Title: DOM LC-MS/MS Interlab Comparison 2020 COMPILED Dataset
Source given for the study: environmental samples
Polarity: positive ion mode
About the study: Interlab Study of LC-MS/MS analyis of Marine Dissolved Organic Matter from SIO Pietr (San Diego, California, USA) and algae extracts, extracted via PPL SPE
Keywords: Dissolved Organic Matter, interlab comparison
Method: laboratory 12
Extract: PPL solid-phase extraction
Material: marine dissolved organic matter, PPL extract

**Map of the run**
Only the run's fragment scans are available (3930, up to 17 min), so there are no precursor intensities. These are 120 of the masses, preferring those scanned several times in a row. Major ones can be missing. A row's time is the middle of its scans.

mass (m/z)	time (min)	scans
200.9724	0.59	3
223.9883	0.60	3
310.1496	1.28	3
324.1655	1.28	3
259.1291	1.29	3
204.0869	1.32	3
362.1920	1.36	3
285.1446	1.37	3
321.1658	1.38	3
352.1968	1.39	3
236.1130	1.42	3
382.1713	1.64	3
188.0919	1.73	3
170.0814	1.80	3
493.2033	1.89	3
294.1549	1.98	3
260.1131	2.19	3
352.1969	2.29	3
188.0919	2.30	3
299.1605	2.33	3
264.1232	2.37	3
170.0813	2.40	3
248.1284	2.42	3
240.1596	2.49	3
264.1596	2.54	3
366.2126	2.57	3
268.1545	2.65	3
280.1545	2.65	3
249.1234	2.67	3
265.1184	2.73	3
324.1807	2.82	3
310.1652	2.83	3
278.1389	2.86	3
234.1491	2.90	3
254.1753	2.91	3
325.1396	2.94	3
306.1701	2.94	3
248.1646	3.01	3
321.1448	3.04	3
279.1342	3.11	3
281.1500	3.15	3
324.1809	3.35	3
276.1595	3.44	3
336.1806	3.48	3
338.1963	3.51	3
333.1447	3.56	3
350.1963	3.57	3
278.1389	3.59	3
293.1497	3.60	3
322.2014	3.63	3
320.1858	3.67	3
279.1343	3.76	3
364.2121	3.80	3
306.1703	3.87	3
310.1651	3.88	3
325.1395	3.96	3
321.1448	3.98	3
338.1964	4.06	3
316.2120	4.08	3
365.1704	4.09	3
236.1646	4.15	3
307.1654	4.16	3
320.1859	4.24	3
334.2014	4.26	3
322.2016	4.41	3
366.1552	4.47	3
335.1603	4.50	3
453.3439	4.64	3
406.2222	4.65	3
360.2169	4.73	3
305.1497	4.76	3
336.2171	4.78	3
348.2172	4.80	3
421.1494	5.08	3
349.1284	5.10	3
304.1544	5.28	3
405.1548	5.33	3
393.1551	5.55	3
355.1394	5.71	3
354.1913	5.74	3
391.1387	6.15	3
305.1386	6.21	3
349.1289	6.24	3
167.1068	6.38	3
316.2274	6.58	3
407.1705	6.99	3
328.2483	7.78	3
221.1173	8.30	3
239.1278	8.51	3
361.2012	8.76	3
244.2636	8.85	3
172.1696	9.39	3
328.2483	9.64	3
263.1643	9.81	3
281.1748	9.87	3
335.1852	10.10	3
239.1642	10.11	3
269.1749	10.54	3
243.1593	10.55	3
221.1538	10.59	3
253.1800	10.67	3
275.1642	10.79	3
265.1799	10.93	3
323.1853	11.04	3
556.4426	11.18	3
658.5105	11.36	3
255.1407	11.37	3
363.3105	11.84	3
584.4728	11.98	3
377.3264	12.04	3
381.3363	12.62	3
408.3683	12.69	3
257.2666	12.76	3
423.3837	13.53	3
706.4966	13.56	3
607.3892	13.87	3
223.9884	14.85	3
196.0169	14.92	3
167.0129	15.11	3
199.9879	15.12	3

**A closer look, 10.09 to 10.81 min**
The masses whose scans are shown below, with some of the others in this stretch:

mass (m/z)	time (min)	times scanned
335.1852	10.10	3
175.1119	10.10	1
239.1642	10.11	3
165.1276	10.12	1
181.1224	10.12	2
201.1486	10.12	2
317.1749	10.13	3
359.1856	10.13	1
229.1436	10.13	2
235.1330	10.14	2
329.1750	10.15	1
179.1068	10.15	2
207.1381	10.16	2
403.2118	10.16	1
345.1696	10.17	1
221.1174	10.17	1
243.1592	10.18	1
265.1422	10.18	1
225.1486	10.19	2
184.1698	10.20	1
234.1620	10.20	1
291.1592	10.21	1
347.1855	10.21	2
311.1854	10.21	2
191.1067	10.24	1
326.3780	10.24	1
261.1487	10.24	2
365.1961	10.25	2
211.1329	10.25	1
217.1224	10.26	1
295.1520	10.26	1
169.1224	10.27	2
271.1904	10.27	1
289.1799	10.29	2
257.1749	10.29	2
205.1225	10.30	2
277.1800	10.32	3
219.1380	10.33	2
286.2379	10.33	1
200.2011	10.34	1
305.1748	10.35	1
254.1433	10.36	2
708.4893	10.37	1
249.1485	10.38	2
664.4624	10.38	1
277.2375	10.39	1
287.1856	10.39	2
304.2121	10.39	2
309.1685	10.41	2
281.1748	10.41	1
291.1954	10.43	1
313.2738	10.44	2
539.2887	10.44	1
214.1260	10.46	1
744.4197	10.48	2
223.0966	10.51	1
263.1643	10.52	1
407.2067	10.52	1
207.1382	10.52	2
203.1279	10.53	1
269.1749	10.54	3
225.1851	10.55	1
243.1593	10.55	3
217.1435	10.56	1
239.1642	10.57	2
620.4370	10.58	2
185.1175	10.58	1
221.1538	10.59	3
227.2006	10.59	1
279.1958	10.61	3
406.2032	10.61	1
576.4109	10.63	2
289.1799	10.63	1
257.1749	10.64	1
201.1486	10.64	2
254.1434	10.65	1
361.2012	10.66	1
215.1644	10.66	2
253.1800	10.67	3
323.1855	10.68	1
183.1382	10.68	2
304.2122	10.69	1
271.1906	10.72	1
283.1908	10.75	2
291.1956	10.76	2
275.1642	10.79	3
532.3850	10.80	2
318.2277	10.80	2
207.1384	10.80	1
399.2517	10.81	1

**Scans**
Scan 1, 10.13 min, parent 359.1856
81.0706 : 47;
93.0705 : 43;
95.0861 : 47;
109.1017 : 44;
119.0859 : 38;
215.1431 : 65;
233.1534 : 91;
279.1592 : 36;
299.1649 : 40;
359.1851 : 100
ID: Ion formula C21H27O5+; adduct and structure open. Confidence 0.99.
Assigned peaks:
- 81.0706 C6H9+
- 93.0705 C7H9+
- 95.0861 C7H11+
- 109.1017 C8H13+
- 119.0859 C9H11+
- 215.1431 C15H19O+
- 233.1534 C15H21O2+
- 279.1592 C16H23O4+ (loss of C5H4O)
- 299.1649 C19H23O3+ (loss of C2H4O2)
- 359.1851 C21H27O5+ (precursor)

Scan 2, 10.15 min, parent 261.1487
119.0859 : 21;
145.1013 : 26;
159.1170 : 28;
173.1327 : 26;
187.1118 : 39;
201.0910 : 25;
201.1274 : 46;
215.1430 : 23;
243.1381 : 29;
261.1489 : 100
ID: Ion formula C16H21O3+; adduct and structure open. Confidence 1.00.
Assigned peaks:
- 119.0859 C9H11+
- 145.1013 C11H13+
- 159.1170 C12H15+
- 173.1327 C13H17+ (loss of C3H4O3)
- 187.1118 C13H15O+ (loss of C3H6O2)
- 201.0910 C13H13O2+ (loss of C3H8O)
- 201.1274 C14H17O+ (loss of C2H4O2)
- 215.1430 C15H19O+ (loss of CH2O2)
- 243.1381 C16H19O2+ (loss of H2O)
- 261.1489 C16H21O3+ (precursor)

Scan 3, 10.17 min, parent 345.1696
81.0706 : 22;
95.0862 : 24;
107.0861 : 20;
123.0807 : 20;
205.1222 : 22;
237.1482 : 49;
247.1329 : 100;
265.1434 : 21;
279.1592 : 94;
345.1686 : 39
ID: Ion formula C20H25O5+; adduct and structure open. Confidence 1.00.
Assigned peaks:
- 81.0706 C6H9+
- 95.0862 C7H11+
- 107.0861 C8H11+
- 205.1222 C13H17O2+
- 247.1329 C15H19O3+ (loss of C5H6O2)
- 265.1434 C15H21O4+ (loss of C5H4O)
- 279.1592 C16H23O4+ (loss of C4H2O)
- 345.1686 C20H25O5+ (precursor)

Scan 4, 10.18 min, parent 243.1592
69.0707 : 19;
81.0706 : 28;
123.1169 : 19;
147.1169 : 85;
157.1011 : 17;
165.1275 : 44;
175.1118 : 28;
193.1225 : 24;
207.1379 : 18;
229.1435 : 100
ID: Tentatively the lipid FA 12:2;O2 methyl ester (C13H22O4, [M+H]+). Confidence 0.53.
Assigned peaks:
- 69.0707 C5H9+
- 81.0706 C6H9+
- 123.1169 C9H15+
- 147.1169 C11H15+
- 157.1011 C12H13+
- 165.1275 C11H17O+ (loss of C2H6O3)
- 175.1118 C12H15O+
- 193.1225 C12H17O2+
- 207.1379 C13H19O2+ (loss of 2 H2O)
- 229.1435 C12H21O4+ (loss of CH2)

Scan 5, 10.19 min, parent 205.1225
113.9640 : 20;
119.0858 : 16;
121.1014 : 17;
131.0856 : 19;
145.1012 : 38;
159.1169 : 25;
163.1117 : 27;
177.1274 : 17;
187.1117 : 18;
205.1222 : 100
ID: Ion formula C13H17O2+; adduct and structure open. Confidence 1.00.
Assigned peaks:
- 119.0858 C9H11+ (loss of C4H6O2)
- 131.0856 C10H11+ (loss of C3H6O2)
- 145.1012 C11H13+ (loss of C2H4O2)
- 159.1169 C12H15+ (loss of CH2O2)
- 163.1117 C11H15O+ (loss of C2H2O)
- 177.1274 C12H17O+ (loss of CO)
- 187.1117 C13H15O+ (loss of H2O)
- 205.1222 C13H17O2+ (precursor)

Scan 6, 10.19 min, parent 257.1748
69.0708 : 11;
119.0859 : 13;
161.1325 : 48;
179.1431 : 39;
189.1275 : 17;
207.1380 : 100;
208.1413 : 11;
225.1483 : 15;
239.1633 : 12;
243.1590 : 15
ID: C14H25O4+; most likely C14H24O4 as [M+H]+. No structure assigned. Confidence 0.97.
Assigned peaks:
- 69.0708 C5H9+
- 119.0859 C9H11+
- 161.1325 C12H17+
- 179.1431 C12H19O+ (loss of C2H6O3)
- 189.1275 C13H17O+
- 207.1380 C13H19O2+
- 225.1483 C13H21O3+ (loss of CH4O)
- 243.1590 C13H23O4+ (loss of CH2)

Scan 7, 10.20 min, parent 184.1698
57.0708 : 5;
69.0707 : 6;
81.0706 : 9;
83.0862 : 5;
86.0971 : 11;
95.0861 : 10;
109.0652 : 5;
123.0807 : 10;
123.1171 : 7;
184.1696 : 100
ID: Ion formula C11H22NO+; adduct and structure open. Confidence 0.99.
Assigned peaks:
- 57.0708 C4H9+
- 69.0707 C5H9+
- 81.0706 C6H9+
- 83.0862 C6H11+
- 86.0971 C5H12N+ (loss of C6H10O)
- 95.0861 C7H11+ (loss of C4H11NO)
- 123.1171 C9H15+ (loss of C2H7NO)
- 184.1696 C11H22NO+ (precursor)

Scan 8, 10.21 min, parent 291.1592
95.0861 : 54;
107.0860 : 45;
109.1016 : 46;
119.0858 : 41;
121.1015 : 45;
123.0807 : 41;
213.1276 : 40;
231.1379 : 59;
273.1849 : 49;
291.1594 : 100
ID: Ion formula C17H23O4+; adduct and structure open. Confidence 0.98.
Assigned peaks:
- 95.0861 C7H11+
- 107.0860 C8H11+
- 109.1016 C8H13+
- 119.0858 C9H11+
- 213.1276 C15H17O+ (loss of C2H6O3)
- 231.1379 C15H19O2+ (loss of C2H4O2)
- 291.1594 C17H23O4+ (precursor)

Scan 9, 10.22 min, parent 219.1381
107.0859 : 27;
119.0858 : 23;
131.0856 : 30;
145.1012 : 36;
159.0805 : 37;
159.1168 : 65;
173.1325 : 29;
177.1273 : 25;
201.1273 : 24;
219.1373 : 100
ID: Ion formula C14H19O2+; adduct and structure open. Confidence 1.00.
Assigned peaks:
- 107.0859 C8H11+
- 119.0858 C9H11+
- 131.0856 C10H11+ (loss of C4H8O2)
- 145.1012 C11H13+ (loss of C3H6O2)
- 159.0805 C11H11O+ (loss of C3H8O)
- 159.1168 C12H15+ (loss of C2H4O2)
- 173.1325 C13H17+ (loss of CH2O2)
- 177.1273 C12H17O+ (loss of C2H2O)
- 201.1273 C14H17O+ (loss of H2O)
- 219.1373 C14H19O2+ (precursor)

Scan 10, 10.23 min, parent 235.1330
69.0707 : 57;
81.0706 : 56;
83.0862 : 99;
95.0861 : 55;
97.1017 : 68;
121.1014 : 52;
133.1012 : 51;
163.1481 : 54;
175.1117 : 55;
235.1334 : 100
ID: C14H19O3+; most likely C14H18O3 as [M+H]+. No structure assigned. Confidence 0.95.
Assigned peaks:
- 69.0707 C5H9+
- 81.0706 C6H9+
- 83.0862 C6H11+
- 95.0861 C7H11+
- 97.1017 C7H13+
- 163.1481 C12H19+ (loss of C2O3)
- 175.1117 C12H15O+ (loss of C2H4O2)
- 235.1334 C14H19O3+ (precursor)

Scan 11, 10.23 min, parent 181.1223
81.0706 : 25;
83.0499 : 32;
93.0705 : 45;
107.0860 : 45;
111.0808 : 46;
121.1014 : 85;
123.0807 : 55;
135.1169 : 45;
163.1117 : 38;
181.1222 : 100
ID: Ion formula C11H17O2+; adduct and structure open. Confidence 1.00.
Assigned peaks:
- 81.0706 C6H9+
- 83.0499 C5H7O+ (loss of C6H10O)
- 93.0705 C7H9+ (loss of C4H8O2)
- 107.0860 C8H11+ (loss of C3H6O2)
- 111.0808 C7H11O+ (loss of C4H6O)
- 135.1169 C10H15+ (loss of CH2O2)
- 163.1117 C11H15O+ (loss of H2O)
- 181.1222 C11H17O2+ (precursor)

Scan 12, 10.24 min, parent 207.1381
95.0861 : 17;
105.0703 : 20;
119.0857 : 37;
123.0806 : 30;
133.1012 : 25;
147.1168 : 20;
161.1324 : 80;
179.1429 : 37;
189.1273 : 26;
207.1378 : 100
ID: Comes out with scan 4, and the two masses fit one molecule, C13H22O4, as [M+H]+ there and [M+H-2H2O]+ here. The ion is then C13H19O2+.
Assigned peaks:
- 95.0861 C7H11+
- 105.0703 C8H9+
- 119.0857 C9H11+ (loss of C4H8O2)
- 147.1168 C11H15+ (loss of C2H4O2)
- 161.1324 C12H17+ (loss of CH2O2)
- 179.1429 C12H19O+ (loss of CO)
- 189.1273 C13H17O+ (loss of H2O)
- 207.1378 C13H19O2+ (precursor)

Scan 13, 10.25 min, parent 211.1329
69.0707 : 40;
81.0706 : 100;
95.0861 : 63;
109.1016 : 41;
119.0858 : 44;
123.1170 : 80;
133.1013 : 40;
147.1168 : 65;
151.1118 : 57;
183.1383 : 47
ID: Ion formula C12H19O3+; adduct and structure open. Confidence 1.00.
Assigned peaks:
- 69.0707 C5H9+
- 81.0706 C6H9+
- 95.0861 C7H11+
- 109.1016 C8H13+
- 119.0858 C9H11+ (loss of C3H8O3)
- 123.1170 C9H15+ (loss of C3H4O3)
- 147.1168 C11H15+ (loss of CH2O2 + H2O)
- 151.1118 C10H15O+ (loss of C2H4O2)
- 183.1383 C11H19O2+ (loss of CO)

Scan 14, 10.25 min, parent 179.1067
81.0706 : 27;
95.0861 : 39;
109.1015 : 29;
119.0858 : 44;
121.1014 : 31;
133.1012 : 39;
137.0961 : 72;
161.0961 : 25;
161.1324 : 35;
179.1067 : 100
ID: Ion formula C11H15O2+; adduct and structure open. Confidence 1.00.
Assigned peaks:
- 81.0706 C6H9+ (loss of C5H6O2)
- 95.0861 C7H11+ (loss of C4H4O2)
- 109.1015 C8H13+ (loss of C3H2O2)
- 119.0858 C9H11+ (loss of C2H4O2)
- 137.0961 C9H13O+ (loss of C2H2O)
- 161.0961 C11H13O+ (loss of H2O)
- 179.1067 C11H15O2+ (precursor)

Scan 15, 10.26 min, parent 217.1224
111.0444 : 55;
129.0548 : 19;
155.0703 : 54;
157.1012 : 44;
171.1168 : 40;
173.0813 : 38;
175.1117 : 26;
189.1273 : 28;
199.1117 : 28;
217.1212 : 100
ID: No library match. Formula: undetermined. Mass differences fit H2O to 199.1117, CO to 189.1273, CH2O2 to 171.1168, C2H4O2 to 157.1012. Fragments with one fitting formula: 171.1168 C13H15+, 157.1012 C12H13+, 111.0444 C6H7O2+.

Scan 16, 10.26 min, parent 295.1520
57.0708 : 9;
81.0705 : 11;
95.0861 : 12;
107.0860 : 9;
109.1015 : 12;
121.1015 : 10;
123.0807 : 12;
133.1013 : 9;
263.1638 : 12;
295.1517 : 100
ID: Ion formula C14H24NaO5+; adduct and structure open. Another ion of the same compound would help confirm this. Confidence 0.97.
Assigned peaks:
- 57.0708 C4H9+
- 81.0705 C6H9+
- 95.0861 C7H11+
- 107.0860 C8H11+
- 109.1015 C8H13+
- 295.1517 C14H24NaO5+ (precursor)

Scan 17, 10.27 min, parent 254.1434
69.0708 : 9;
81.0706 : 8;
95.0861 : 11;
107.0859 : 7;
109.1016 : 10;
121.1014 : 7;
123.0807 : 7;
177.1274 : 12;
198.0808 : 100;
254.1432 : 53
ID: Best structure, with high confidence: Irgarol, CSc1nc(NC2CC2)nc(NC(C)(C)C)n1 (C11H19N5S, [M+H]+). Confidence 1.00.
Assigned peaks:
- 69.0708 C5H9+
- 81.0706 C6H9+
- 95.0861 C7H11+
- 107.0859 C8H11+
- 109.1016 C8H13+
- 177.1274 C10H15N3+•
- 198.0808 C7H12N5S+ (loss of C4H8)
- 254.1432 C11H20N5S+ (precursor)
Possible structures for C11H19N5S [M+H]+ (probability):
- Irgarol, CSc1nc(NC2CC2)nc(NC(C)(C)C)n1: 100%
- none of these: 0%

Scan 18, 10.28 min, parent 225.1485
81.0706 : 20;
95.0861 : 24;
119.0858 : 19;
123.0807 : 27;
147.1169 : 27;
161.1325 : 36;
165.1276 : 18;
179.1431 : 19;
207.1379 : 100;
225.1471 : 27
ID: Elutes with scan 4, and together they fit one molecule, C13H22O4, as [M+H]+ there and [M+H-H2O]+ here. So this ion is probably C13H21O3+.
Assigned peaks:
- 81.0706 C6H9+
- 95.0861 C7H11+
- 119.0858 C9H11+
- 147.1169 C11H15+ (loss of C2H6O3)
- 161.1325 C12H17+ (loss of CH2O2 + H2O)
- 165.1276 C11H17O+ (loss of C2H4O2)
- 179.1431 C12H19O+ (loss of CH2O2)
- 207.1379 C13H19O2+ (loss of H2O)
- 225.1471 C13H21O3+ (precursor)

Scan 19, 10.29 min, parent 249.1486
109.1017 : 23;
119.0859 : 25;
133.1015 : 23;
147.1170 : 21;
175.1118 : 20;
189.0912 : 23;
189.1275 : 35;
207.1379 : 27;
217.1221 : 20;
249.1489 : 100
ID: Ion formula C15H21O3+; adduct and structure open. Confidence 1.00.
Assigned peaks:
- 109.1017 C8H13+
- 119.0859 C9H11+
- 147.1170 C11H15+
- 175.1118 C12H15O+ (loss of C3H6O2)
- 189.0912 C12H13O2+ (loss of C3H8O)
- 189.1275 C13H17O+ (loss of C2H4O2)
- 207.1379 C13H19O2+ (loss of C2H2O)
- 217.1221 C14H17O2+ (loss of CH4O)
- 249.1489 C15H21O3+ (precursor)

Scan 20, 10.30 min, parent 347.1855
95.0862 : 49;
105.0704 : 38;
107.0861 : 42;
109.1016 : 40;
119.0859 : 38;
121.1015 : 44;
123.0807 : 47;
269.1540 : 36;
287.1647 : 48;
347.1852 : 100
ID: Ion formula C20H27O5+; adduct and structure open. Confidence 1.00.
Assigned peaks:
- 95.0862 C7H11+
- 105.0704 C8H9+
- 107.0861 C8H11+
- 109.1016 C8H13+
- 119.0859 C9H11+
- 269.1540 C18H21O2+ (loss of C2H6O3)
- 287.1647 C18H23O3+ (loss of C2H4O2)
- 347.1852 C20H27O5+ (precursor)

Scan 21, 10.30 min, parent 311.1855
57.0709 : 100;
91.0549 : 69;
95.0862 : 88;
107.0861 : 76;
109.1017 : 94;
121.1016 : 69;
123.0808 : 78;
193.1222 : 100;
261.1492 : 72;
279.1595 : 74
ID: Ion formula C17H27O5+; adduct and structure open. Confidence 0.99.
Assigned peaks:
- 57.0709 C4H9+
- 91.0549 C7H7+
- 95.0862 C7H11+
- 107.0861 C8H11+
- 109.1017 C8H13+
- 193.1222 C12H17O2+
- 261.1492 C16H21O3+
- 279.1595 C16H23O4+ (loss of CH4O)

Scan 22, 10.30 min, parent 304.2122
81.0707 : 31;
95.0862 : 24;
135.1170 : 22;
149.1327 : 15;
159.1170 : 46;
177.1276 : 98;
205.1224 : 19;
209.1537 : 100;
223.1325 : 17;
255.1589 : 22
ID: C15H30NO5+; most likely C15H26O5 as [M+NH4]+. No structure assigned. Confidence 0.97.
Assigned peaks:
- 81.0707 C6H9+
- 95.0862 C7H11+
- 135.1170 C10H15+
- 149.1327 C11H17+
- 159.1170 C12H15+
- 177.1276 C12H17O+
- 205.1224 C13H17O2+
- 209.1537 C13H21O2+

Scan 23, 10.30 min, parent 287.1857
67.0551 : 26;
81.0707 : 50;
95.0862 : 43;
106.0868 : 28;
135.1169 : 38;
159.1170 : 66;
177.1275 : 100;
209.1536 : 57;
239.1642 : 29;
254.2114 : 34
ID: Comes out with scan 22, and the two masses fit one molecule, C15H26O5, as [M+NH4]+ there and [M+H]+ here. So this ion is probably C15H27O5+.
Assigned peaks:
- 67.0551 C5H7+
- 81.0707 C6H9+
- 95.0862 C7H11+
- 135.1169 C10H15+
- 159.1170 C12H15+
- 177.1275 C12H17O+
- 209.1536 C13H21O2+ (loss of C2H6O3)
- 239.1642 C14H23O3+ (loss of CH4O2)

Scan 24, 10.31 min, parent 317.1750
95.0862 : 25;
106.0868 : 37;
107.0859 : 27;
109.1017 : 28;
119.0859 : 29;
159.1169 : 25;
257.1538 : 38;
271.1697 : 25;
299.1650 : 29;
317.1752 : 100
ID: Ion formula C19H25O4+; adduct and structure open. Confidence 1.00.
Assigned peaks:
- 95.0862 C7H11+
- 107.0859 C8H11+
- 109.1017 C8H13+
- 119.0859 C9H11+
- 159.1169 C12H15+
- 257.1538 C17H21O2+ (loss of C2H4O2)
- 271.1697 C18H23O2+ (loss of CH2O2)
- 299.1650 C19H23O3+ (loss of H2O)
- 317.1752 C19H25O4+ (precursor)

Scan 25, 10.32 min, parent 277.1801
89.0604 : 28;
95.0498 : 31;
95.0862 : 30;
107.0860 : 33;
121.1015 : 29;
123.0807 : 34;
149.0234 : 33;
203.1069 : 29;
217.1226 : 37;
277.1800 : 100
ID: Ion formula C17H25O3+; adduct and structure open. Confidence 1.00.
Assigned peaks:
- 95.0498 C6H7O+
- 95.0862 C7H11+
- 107.0860 C8H11+
- 149.0234 C8H5O3+
- 203.1069 C13H15O2+ (loss of C4H10O)
- 217.1226 C14H17O2+ (loss of C3H8O)
- 277.1800 C17H25O3+ (precursor)

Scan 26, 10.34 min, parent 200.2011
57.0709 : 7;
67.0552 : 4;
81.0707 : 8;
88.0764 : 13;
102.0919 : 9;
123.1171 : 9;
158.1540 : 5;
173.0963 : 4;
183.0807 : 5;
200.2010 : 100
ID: C12H26NO+; most likely C12H25NO as [M+H]+. No structure assigned. Confidence 0.95.
Assigned peaks:
- 57.0709 C4H9+
- 67.0552 C5H7+
- 81.0707 C6H9+
- 88.0764 C4H10NO+
- 102.0919 C5H12NO+ (loss of C7H14)
- 123.1171 C9H15+
- 158.1540 C9H20NO+ (loss of C3H6)
- 200.2010 C12H26NO+ (precursor)

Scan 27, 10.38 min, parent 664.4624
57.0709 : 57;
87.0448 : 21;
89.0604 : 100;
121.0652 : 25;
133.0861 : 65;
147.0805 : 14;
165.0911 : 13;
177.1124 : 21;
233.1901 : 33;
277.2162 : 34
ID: C34H66NO11+; most likely C34H62O11 as [M+NH4]+. No structure assigned. Confidence 0.97.
Assigned peaks:
- 57.0709 C4H9+
- 87.0448 C4H7O2+
- 89.0604 C4H9O2+
- 121.0652 C8H9O+
- 147.0805 C10H11O+
- 165.0911 C10H13O2+
- 177.1124 C8H17O4+
- 233.1901 C16H25O+
- 277.2162 C18H29O2+
Possible structures for C34H62O11 [M+NH4]+ (probability):
- Oxtoxynol-10, CC(C)(C)CC(C)(C)c1ccc(OCCOCCOCCOCCOCCOCCOCCOCCOCCOCCO)cc1: 48%
- CCCCCCCCc1ccc(OCCOCCOCCOCCOCCOCCOCCOCCOCCOCCO)cc1: 10%
- none of these: 42%

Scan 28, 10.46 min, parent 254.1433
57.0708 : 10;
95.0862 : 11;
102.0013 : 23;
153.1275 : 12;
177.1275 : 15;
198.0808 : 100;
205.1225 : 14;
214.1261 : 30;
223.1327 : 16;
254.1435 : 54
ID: Likely Irgarol, CSc1nc(NC2CC2)nc(NC(C)(C)C)n1 or a close isomer (C11H19N5S, [M+H]+). This scan alone may not settle the call. Confidence 0.87.
Assigned peaks:
- 57.0708 C4H9+
- 95.0862 C7H11+
- 177.1275 C10H15N3+•
- 198.0808 C7H12N5S+ (loss of C4H8)
- 254.1435 C11H20N5S+ (precursor)
Possible structures for C11H19N5S [M+H]+ (probability):
- Irgarol, CSc1nc(NC2CC2)nc(NC(C)(C)C)n1: 10%
- none of these: 90%

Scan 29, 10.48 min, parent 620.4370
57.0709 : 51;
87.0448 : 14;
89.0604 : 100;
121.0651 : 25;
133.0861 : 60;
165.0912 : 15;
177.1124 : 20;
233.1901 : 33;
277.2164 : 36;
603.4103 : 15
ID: C32H62NO10+; most likely C32H58O10 as [M+NH4]+. No structure assigned. Confidence 0.99.
Assigned peaks:
- 57.0709 C4H9+
- 87.0448 C4H7O2+
- 89.0604 C4H9O2+
- 121.0651 C8H9O+
- 165.0912 C10H13O2+
- 177.1124 C8H17O4+
- 233.1901 C16H25O+
- 277.2164 C18H29O2+
- 603.4103 C32H59O10+ (loss of NH3)
Possible structures for C32H58O10 [M+NH4]+ (probability):
- Igepal CA, CC(C)(C)CC(C)(C)c1ccc(OCCOCCOCCOCCOCCOCCOCCOCCOCCO)cc1: 48%
- CCCCCCCCc1ccc(OCCOCCOCCOCCOCCOCCOCCOCCOCCO)cc1: 10%
- none of these: 42%

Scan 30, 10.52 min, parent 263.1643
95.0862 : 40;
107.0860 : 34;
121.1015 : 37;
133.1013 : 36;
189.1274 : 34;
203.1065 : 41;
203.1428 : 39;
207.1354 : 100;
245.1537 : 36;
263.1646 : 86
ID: Ion formula C16H23O3+; adduct and structure open. Confidence 1.00.
Assigned peaks:
- 95.0862 C7H11+
- 107.0860 C8H11+
- 189.1274 C13H17O+ (loss of C3H6O2)
- 203.1065 C13H15O2+ (loss of C3H8O)
- 203.1428 C14H19O+ (loss of C2H4O2)
- 245.1537 C16H21O2+ (loss of H2O)
- 263.1646 C16H23O3+ (precursor)

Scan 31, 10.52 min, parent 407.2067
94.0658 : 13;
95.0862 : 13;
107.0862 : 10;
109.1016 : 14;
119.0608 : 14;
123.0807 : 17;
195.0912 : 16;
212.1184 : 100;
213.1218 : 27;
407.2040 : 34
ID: Ion formula probably C22H31O7+. This spectrum alone may not be enough to confirm it.

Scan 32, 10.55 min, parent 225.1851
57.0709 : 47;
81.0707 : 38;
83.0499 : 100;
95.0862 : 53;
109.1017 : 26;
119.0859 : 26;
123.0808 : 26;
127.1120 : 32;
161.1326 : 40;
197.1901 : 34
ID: Ion formula probably C14H25O2+. Confidence 0.84.
Assigned peaks:
- 57.0709 C4H9+
- 81.0707 C6H9+
- 83.0499 C5H7O+
- 95.0862 C7H11+
- 109.1017 C8H13+
- 119.0859 C9H11+
- 127.1120 C8H15O+ (loss of C6H10O)
- 161.1326 C12H17+
- 197.1901 C13H25O+ (loss of CO)

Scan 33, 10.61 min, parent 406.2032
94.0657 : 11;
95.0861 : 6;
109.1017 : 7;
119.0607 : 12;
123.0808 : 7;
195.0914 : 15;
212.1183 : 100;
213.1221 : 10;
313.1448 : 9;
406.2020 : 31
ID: Ion formula C26H24N5+; adduct and structure open. Confidence 0.91.
Assigned peaks:
- 94.0657 C6H8N+
- 95.0861 C7H11+
- 109.1017 C8H13+
- 119.0607 C7H7N2+
- 195.0914 C13H11N2+
- 212.1183 C13H14N3+
- 313.1448 C20H17N4+ (loss of C6H7N)
- 406.2020 C26H24N5+ (precursor)

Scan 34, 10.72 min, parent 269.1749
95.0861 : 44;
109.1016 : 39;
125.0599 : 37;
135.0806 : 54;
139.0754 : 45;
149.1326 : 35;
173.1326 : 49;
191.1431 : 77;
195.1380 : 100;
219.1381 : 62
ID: C15H25O4+; most likely C15H24O4 as [M+H]+. No structure assigned. Confidence 0.75.
Assigned peaks:
- 95.0861 C7H11+
- 109.1016 C8H13+
- 125.0599 C7H9O2+
- 135.0806 C9H11O+
- 139.0754 C8H11O2+
- 149.1326 C11H17+
- 173.1326 C13H17+
- 191.1431 C13H19O+ (loss of C2H6O3)
- 195.1380 C12H19O2+ (loss of C3H6O2)
- 219.1381 C14H19O2+

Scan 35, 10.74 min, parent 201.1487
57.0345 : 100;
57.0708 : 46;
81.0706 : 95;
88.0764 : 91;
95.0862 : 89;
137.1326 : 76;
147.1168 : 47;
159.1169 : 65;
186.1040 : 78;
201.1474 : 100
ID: C11H21O3+; most likely C11H20O3 as [M+H]+. No structure assigned. Confidence 0.94.
Assigned peaks:
- 57.0345 C3H5O+
- 57.0708 C4H9+
- 81.0706 C6H9+
- 95.0862 C7H11+
- 137.1326 C10H17+ (loss of CH2O2 + H2O)
- 147.1168 C11H15+ (loss of 3 H2O)
- 201.1474 C11H21O3+ (precursor)

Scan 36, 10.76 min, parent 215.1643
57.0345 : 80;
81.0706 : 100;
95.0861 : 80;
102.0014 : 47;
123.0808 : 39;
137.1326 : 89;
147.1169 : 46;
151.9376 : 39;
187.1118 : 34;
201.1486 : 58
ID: C12H23O3+; most likely C12H22O3 as [M+H]+. No structure assigned. Confidence 0.98.
Assigned peaks:
- 57.0345 C3H5O+
- 81.0706 C6H9+
- 95.0861 C7H11+
- 137.1326 C10H17+ (loss of C2H6O3)
- 147.1169 C11H15+
- 201.1486 C11H21O3+ (loss of CH2)

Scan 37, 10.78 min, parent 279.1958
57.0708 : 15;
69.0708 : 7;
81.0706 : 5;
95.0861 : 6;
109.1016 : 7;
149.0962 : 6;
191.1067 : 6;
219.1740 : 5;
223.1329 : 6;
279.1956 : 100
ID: Ion formula C17H27O3+; adduct and structure open. Confidence 1.00.
Assigned peaks:
- 57.0708 C4H9+
- 69.0708 C5H9+
- 81.0706 C6H9+
- 95.0861 C7H11+
- 109.1016 C8H13+
- 149.0962 C10H13O+
- 191.1067 C12H15O2+ (loss of C5H12O)
- 223.1329 C13H19O3+ (loss of C4H8)
- 279.1956 C17H27O3+ (precursor)

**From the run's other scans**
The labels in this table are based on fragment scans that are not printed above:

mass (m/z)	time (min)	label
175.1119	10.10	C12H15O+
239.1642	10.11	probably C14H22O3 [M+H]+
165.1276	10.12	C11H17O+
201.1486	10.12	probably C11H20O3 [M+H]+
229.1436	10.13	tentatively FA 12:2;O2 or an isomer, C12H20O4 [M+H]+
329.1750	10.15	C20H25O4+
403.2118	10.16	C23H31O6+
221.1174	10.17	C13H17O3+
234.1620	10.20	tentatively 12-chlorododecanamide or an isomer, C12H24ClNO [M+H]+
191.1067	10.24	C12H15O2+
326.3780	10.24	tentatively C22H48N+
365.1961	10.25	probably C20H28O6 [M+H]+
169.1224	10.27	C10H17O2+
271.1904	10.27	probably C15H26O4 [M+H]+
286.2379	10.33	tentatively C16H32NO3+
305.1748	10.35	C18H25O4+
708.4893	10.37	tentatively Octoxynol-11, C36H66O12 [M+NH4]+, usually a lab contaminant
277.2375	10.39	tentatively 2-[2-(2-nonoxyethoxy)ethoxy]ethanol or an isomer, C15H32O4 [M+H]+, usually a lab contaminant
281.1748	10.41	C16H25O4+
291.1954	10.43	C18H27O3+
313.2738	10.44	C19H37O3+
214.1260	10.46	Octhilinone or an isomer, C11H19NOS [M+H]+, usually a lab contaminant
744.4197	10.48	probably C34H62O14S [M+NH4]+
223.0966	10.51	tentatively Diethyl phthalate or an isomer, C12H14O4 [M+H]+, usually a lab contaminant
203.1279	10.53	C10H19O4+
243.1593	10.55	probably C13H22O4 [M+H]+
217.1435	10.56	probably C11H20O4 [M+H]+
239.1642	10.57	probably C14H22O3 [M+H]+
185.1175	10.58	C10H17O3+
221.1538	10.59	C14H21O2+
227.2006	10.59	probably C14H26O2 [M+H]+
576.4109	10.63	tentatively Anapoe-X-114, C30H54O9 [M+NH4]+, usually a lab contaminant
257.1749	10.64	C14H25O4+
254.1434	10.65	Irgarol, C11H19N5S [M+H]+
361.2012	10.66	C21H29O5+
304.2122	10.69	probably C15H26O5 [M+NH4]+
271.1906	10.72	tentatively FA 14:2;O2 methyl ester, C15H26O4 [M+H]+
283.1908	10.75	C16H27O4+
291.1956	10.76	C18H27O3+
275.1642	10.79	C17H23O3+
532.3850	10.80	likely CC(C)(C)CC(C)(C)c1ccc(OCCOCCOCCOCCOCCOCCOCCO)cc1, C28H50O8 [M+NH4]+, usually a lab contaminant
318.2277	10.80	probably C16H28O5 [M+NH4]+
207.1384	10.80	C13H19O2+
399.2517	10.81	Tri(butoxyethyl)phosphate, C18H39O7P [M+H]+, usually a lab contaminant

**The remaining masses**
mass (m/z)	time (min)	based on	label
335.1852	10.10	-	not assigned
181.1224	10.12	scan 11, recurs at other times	C11H17O2+ (perhaps background, or a peak's tail)
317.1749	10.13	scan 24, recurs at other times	C19H25O4+ (perhaps background, or a peak's tail)
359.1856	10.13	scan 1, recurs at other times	C21H27O5+ (perhaps background, or a peak's tail)
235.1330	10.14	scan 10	probably C14H18O3 [M+H]+
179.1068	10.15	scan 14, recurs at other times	C11H15O2+ (perhaps background, or a peak's tail)
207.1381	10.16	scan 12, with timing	probably [M+H-2H2O]+ of the molecule that gives 243.1592 (tentatively FA 12:2;O2 methyl ester)
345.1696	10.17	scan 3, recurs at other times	C20H25O5+ (perhaps background, or a peak's tail)
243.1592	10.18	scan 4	tentatively FA 12:2;O2 methyl ester, C13H22O4 [M+H]+
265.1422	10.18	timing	probably [M+Na]+ of the molecule that gives 243.1592 (tentatively FA 12:2;O2 methyl ester)
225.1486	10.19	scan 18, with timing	probably [M+H-H2O]+ of the molecule that gives 243.1592 (tentatively FA 12:2;O2 methyl ester)
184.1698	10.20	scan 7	C11H22NO+
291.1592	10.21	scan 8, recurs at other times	C17H23O4+ (perhaps background, or a peak's tail)
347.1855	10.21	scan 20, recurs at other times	C20H27O5+ (perhaps background, or a peak's tail)
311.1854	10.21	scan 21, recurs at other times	C17H27O5+ (perhaps background, or a peak's tail)
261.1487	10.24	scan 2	C16H21O3+
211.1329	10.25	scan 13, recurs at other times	C12H19O3+ (perhaps background, or a peak's tail)
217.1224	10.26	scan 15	not assigned
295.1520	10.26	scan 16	probably C14H24NaO5+
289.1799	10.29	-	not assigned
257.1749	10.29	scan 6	probably C14H24O4 [M+H]+
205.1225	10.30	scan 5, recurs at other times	C13H17O2+ (perhaps background, or a peak's tail)
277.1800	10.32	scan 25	C17H25O3+
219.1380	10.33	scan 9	C14H19O2+
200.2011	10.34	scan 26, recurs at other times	probably C12H25NO [M+H]+ (perhaps background, or a peak's tail)
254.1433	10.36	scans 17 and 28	Irgarol, C11H19N5S [M+H]+
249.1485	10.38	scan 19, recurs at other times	C15H21O3+ (perhaps background, or a peak's tail)
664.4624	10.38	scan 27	probably C34H62O11 [M+NH4]+, in a PEG-type series, so probably a contaminant
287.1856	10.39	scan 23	probably C15H26O5 [M+H]+
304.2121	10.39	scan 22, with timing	probably [M+NH4]+ of the molecule that gives 287.1856 (C15H26O5)
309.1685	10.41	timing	probably [M+Na]+ of the molecule that gives 287.1856 (C15H26O5)
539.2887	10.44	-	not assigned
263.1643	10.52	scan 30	C16H23O3+
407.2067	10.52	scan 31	tentatively C22H31O7+
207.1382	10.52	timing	probably [M+H-2H2O]+ of the molecule that gives 243.1593 (C13H22O4)
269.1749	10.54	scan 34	probably C15H24O4 [M+H]+
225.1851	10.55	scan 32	tentatively C14H25O2+
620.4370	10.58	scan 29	probably C32H58O10 [M+NH4]+, in a PEG-type series, so probably a contaminant
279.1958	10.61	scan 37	C17H27O3+
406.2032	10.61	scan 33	C26H24N5+
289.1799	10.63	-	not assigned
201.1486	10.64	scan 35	probably C11H20O3 [M+H]+
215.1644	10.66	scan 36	probably C12H22O3 [M+H]+
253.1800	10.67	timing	probably [M+H-H2O]+ of the molecule that gives 271.1906 (tentatively FA 14:2;O2 methyl ester)
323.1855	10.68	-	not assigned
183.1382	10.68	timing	probably [M+H-H2O]+ of the molecule that gives 201.1486 (C11H20O3)

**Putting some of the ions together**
- At 10.18 min, 4 masses probably come from one molecule, tentatively FA 12:2;O2 methyl ester (C13H22O4): 243.1592 [M+H]+, 265.1422 [M+Na]+, 225.1486 [M+H-H2O]+ and 207.1381 [M+H-2H2O]+.
- At 10.39 min, 3 masses probably come from one molecule, C15H26O5: 287.1856 [M+H]+, 309.1685 [M+Na]+ and 304.2121 [M+NH4]+.
- At 10.55 min, 2 masses probably come from one molecule, C13H22O4: 243.1593 [M+H]+ and 207.1382 [M+H-2H2O]+.
- At 10.64 min, 2 masses probably come from one molecule, C11H20O3: 201.1486 [M+H]+ and 183.1382 [M+H-H2O]+.
- At 10.72 min, 2 masses probably come from one molecule, tentatively FA 14:2;O2 methyl ester (C15H26O4): 271.1906 [M+H]+ and 253.1800 [M+H-H2O]+.